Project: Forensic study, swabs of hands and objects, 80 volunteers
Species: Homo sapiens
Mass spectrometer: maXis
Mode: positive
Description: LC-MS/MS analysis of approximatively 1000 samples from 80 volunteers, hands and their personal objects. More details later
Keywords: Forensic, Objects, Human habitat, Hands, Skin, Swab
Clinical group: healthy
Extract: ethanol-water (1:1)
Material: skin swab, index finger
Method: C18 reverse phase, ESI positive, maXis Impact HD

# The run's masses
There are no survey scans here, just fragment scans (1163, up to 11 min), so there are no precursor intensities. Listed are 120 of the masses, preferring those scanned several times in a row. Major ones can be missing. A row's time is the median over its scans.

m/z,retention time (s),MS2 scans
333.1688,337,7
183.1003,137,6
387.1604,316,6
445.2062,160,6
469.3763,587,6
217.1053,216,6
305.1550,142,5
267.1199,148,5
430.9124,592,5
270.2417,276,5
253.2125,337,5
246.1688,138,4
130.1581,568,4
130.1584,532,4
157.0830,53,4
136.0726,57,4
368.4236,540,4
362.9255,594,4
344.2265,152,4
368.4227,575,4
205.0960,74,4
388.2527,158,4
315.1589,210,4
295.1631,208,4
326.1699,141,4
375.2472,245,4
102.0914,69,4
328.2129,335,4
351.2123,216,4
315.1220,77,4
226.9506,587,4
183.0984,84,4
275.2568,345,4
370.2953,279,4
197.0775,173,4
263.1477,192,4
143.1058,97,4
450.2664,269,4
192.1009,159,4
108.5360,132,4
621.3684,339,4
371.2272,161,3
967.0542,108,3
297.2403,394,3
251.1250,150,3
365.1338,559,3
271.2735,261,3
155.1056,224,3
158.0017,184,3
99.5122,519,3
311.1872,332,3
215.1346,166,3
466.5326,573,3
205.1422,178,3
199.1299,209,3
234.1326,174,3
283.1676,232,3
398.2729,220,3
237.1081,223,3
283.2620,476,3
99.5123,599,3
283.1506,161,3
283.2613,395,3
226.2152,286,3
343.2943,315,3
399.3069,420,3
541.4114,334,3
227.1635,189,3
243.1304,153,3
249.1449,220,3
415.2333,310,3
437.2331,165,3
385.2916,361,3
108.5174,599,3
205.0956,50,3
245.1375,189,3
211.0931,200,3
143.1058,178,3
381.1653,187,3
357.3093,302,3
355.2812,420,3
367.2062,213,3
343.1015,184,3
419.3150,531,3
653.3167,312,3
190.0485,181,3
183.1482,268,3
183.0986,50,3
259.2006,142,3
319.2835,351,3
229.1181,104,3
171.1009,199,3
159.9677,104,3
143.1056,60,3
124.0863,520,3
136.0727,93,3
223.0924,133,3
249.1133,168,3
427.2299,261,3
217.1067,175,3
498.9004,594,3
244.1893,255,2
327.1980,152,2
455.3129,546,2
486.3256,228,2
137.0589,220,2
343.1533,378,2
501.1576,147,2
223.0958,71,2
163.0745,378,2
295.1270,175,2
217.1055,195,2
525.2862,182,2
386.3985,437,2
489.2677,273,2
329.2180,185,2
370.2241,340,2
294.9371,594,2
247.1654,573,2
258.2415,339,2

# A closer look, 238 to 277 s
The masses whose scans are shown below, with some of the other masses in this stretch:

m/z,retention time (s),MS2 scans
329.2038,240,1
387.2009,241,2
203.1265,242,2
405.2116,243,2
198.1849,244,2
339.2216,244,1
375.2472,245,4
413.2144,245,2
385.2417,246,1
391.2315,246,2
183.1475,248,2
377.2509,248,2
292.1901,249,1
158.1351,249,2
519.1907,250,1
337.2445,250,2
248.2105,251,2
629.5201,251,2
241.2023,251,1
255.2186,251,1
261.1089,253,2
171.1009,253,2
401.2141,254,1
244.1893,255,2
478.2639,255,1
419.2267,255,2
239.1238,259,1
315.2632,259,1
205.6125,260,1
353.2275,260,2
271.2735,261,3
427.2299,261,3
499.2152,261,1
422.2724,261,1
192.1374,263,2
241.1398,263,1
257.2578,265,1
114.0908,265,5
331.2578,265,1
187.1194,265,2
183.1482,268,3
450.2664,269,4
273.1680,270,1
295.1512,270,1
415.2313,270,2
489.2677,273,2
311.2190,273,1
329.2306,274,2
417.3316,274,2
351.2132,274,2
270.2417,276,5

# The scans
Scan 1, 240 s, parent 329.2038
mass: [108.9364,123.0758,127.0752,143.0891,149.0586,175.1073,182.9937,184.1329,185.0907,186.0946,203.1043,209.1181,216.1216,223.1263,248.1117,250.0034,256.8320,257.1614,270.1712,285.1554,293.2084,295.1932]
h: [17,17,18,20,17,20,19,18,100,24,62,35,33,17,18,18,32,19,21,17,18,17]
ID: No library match. No formula scored well.

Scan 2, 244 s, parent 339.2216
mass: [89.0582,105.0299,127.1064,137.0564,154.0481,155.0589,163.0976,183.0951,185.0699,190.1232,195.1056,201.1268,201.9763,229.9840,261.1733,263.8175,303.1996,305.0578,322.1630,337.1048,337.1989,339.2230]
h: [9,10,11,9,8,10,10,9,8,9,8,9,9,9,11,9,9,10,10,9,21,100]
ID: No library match. No formula scored well. Neutral losses: 2 H2O to 303.1996, C6H6 to 261.1733.

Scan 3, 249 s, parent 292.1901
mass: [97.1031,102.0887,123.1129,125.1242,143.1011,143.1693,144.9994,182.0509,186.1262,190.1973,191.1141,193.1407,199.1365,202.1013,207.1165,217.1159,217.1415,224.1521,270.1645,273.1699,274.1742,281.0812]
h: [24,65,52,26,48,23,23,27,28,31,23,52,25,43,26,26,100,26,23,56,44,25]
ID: C17H26NO3+; most likely C17H25NO3 as [M+H]+. No structure assigned. Some main peaks are unassigned, so the spectrum may be mixed.

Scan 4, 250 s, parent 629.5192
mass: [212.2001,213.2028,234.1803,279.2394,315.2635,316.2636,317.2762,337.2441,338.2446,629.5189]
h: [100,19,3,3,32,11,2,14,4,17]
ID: Ion formula probably C34H69N4O6+.
Peaks:
- 212.2001 C13H26NO+
- 315.2635 C17H35N2O3+
- 316.2636 C21H34NO+
- 337.2441 C14H33N4O5+
- 629.5189 C34H69N4O6+ (precursor)

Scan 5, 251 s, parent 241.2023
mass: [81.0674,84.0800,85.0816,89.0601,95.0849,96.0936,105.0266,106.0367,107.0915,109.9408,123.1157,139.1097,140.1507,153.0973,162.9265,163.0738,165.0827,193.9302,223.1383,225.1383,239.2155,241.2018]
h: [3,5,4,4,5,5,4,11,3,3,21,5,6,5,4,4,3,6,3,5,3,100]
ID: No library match. No formula scored well. Fragments with one fitting formula: 84.0800 C5H10N+.

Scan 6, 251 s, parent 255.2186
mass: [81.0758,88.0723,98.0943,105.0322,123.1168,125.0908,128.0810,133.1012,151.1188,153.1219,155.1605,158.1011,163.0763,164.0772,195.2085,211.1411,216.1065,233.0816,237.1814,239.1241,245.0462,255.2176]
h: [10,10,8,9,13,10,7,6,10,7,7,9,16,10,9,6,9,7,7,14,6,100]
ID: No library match. No formula scored well.

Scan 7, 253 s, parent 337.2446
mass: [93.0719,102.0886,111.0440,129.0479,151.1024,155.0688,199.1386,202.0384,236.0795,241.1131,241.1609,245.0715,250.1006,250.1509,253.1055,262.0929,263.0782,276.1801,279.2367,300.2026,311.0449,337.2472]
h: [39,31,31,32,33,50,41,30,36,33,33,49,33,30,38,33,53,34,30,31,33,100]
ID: Ion formula probably C17H34N2NaO3+. This ion alone may not settle the call. Some main peaks are unassigned, so the spectrum may be mixed.

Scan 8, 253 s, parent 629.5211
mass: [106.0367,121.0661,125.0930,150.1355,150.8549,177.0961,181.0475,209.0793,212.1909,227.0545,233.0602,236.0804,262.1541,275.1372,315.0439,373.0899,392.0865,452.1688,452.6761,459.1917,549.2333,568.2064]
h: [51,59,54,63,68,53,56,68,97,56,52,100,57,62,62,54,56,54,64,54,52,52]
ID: Ion formula probably C34H69N4O6+. This scan alone may not settle the call.

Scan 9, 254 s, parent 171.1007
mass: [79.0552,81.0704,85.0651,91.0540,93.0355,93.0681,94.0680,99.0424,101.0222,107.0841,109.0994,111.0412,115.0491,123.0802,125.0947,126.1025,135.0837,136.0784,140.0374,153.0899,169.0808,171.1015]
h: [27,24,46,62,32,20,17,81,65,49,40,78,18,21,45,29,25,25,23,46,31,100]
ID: C9H15O3+; most likely C9H14O3 as [M+H]+. No structure assigned.

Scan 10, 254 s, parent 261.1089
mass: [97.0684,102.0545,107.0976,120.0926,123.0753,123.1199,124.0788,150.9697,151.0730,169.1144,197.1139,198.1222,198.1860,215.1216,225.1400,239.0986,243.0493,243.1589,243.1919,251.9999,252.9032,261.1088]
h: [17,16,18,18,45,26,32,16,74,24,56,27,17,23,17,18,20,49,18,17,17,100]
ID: Ion formula probably C13H18NaO4+. Some main peaks are unassigned, so the spectrum may be mixed.

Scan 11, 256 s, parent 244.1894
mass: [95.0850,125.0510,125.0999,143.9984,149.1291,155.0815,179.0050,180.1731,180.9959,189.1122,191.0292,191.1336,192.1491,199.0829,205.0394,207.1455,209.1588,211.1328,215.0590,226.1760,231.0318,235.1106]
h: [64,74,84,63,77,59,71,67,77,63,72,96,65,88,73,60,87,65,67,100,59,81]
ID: Ion formula probably C13H26NO3+. Some main peaks are unassigned, so the spectrum may be mixed.

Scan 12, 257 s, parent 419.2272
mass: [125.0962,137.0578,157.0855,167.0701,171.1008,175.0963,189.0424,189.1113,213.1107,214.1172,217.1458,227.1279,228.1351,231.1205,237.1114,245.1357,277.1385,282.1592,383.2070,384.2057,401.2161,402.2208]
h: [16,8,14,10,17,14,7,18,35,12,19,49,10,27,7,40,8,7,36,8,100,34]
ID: Ion formula probably C20H35O9+.
Peaks:
- 125.0962 C8H13O+
- 157.0855 C8H13O3+
- 167.0701 C9H11O3+
- 171.1008 C9H15O3+
- 175.0963 C8H15O4+
- 189.1113 C9H17O4+
- 213.1107 C11H17O4+
- 227.1279 C12H19O4+ (loss of C8H16O5)
- 231.1205 C11H19O5+ (loss of C9H16O4)
- 383.2070 C20H31O7+ (loss of 2 H2O)
- 401.2161 C20H33O8+ (loss of H2O)

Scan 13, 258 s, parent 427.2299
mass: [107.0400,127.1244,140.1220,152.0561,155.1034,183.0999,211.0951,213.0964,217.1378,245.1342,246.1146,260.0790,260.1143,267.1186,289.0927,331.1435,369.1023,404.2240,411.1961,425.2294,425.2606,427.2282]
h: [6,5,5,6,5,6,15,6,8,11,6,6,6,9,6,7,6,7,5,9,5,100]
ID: Ion formula C20H36NaO8+; adduct and structure open. This ion alone may not settle the call.

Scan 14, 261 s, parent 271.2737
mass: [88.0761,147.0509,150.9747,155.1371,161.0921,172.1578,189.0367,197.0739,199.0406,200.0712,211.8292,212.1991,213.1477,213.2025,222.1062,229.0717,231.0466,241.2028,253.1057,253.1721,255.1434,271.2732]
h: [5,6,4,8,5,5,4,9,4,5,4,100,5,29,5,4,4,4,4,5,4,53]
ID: Ion formula probably C16H35N2O+.
Peaks:
- 88.0761 C4H10NO+ (loss of C12H25N)
- 212.1991 C13H26NO+ (loss of C3H9N)
- 271.2732 C16H35N2O+ (precursor)
Chance of each structure for C16H34N2O [M+H]+:
- N-[3-(propylamino)propyl]decanamide, CCCCCCCCCC(=O)NCCCNCCC 9%
- N-[3-[ethyl(methyl)amino]propyl]decanamide, CCCCCCCCCC(=O)NCCCN(C)CC 4%
- other 87%

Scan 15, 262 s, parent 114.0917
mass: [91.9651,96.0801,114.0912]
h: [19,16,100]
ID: Ion formula C6H12NO+; adduct and structure open. This scan alone may not settle the call.

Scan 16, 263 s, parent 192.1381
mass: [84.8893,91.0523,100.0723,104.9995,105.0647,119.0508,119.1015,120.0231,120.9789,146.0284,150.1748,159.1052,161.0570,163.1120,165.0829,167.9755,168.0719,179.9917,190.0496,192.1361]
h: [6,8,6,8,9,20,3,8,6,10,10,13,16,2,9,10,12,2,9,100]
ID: Ion formula probably C12H18NO+.

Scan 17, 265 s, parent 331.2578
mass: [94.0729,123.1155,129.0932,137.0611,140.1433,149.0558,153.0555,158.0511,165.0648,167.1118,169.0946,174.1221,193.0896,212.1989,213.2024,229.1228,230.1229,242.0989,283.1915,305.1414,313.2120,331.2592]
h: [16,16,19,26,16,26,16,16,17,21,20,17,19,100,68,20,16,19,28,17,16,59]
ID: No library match. No formula scored well. Fragments with one fitting formula: 140.1433 C9H18N+.

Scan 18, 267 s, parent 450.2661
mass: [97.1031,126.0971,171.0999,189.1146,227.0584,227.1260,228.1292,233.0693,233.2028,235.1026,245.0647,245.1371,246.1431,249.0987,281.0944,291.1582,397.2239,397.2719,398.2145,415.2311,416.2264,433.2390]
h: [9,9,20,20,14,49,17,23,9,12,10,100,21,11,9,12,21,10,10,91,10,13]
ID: Ion formula C21H40NO9+; adduct and structure open. Class: Glycerolipids.
Peaks:
- 171.0999 C9H15O3+
- 189.1146 C12H15NO+•
- 227.1260 C12H19O4+
- 245.0647 C10H13O7+
- 245.1371 C12H21O5+
- 398.2145 C20H32NO7+
- 415.2311 C21H35O8+ (loss of H2O + NH3)
- 416.2264 C20H34NO8+
- 433.2390 C21H37O9+ (loss of NH3)

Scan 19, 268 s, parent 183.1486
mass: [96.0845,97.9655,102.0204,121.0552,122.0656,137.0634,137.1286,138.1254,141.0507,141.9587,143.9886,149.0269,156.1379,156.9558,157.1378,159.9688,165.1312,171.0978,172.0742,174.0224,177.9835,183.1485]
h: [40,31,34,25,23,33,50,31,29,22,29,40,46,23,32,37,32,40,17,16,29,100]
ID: Ion formula probably C10H19N2O+. This scan alone may not settle the call. Some main peaks are unassigned, so the spectrum may be mixed.

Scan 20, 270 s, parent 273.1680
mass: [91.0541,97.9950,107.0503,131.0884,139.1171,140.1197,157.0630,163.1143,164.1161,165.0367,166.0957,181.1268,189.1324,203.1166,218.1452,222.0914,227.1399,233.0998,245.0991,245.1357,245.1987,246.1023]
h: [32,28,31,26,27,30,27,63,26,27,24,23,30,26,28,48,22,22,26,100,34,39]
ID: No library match. No formula scored well. Neutral losses: C2H4 to 245.1357. Fragments with one fitting formula: 91.0541 C7H7+.

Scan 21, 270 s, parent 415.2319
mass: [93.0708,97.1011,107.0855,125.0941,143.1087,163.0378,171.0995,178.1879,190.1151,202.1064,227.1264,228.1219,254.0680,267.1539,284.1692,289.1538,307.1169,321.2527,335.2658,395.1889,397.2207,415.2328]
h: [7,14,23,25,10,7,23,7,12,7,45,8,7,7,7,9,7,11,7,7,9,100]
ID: Ion formula probably C21H35O8+. May be an in-source fragment.

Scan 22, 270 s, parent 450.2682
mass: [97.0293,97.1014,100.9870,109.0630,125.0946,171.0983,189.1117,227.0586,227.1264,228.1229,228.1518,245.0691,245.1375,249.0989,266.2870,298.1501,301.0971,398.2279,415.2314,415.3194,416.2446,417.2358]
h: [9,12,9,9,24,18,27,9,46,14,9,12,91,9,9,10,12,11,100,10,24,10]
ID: Ion formula probably C21H40NO9+.
Peaks:
- 97.0293 C5H5O2+
- 97.1014 C7H13+
- 100.9870 C3HO4+
- 125.0946 C8H13O+
- 189.1117 C9H17O4+
- 227.1264 C12H19O4+
- 228.1229 C11H18NO4+
- 245.1375 C12H21O5+
- 298.1501 C11H24NO8+ (loss of C10H16O)
- 398.2279 C21H34O7+•
- 415.2314 C21H35O8+ (loss of H2O + NH3)

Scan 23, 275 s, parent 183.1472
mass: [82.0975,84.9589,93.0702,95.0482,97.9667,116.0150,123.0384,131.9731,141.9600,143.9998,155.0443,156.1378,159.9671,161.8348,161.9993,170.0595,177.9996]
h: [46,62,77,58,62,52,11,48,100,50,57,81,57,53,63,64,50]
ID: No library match. No formula scored well.

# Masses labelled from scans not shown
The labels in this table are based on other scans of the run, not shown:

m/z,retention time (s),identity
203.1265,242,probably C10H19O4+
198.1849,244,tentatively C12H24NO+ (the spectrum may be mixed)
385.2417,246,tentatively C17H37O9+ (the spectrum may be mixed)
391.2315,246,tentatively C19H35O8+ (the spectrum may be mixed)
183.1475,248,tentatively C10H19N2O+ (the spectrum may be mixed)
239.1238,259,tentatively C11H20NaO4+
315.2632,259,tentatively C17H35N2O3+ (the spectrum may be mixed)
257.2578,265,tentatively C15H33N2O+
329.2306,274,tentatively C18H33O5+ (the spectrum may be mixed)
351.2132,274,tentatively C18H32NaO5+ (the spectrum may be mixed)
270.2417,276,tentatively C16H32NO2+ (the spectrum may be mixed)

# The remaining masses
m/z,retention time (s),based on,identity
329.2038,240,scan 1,unknown
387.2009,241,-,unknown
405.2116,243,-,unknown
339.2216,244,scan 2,unknown
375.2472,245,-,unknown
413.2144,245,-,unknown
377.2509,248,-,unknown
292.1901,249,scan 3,probably C17H25NO3 [M+H]+ (the spectrum may be mixed)
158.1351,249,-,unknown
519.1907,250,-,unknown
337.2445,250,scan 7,tentatively C17H34N2NaO3+ (the spectrum may be mixed)
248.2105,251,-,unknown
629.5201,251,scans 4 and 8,tentatively C34H69N4O6+
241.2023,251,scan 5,unknown
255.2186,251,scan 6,unknown
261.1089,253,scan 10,tentatively C13H18NaO4+ (the spectrum may be mixed)
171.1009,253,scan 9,probably C9H14O3 [M+H]+
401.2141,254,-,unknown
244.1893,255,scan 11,tentatively C13H26NO3+ (the spectrum may be mixed)
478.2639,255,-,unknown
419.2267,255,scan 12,tentatively C20H35O9+
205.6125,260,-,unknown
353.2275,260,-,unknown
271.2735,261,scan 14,tentatively C16H35N2O+
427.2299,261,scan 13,probably C20H36NaO8+
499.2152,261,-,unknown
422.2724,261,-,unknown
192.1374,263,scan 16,tentatively C12H18NO+
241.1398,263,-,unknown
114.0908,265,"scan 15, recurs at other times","probably C6H12NO+ (perhaps background, or a peak's tail)"
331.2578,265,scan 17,unknown
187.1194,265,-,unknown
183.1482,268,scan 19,tentatively C10H19N2O+ (the spectrum may be mixed)
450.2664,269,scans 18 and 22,C21H40NO9+
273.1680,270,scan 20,unknown
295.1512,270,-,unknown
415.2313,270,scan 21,tentatively C21H35O8+
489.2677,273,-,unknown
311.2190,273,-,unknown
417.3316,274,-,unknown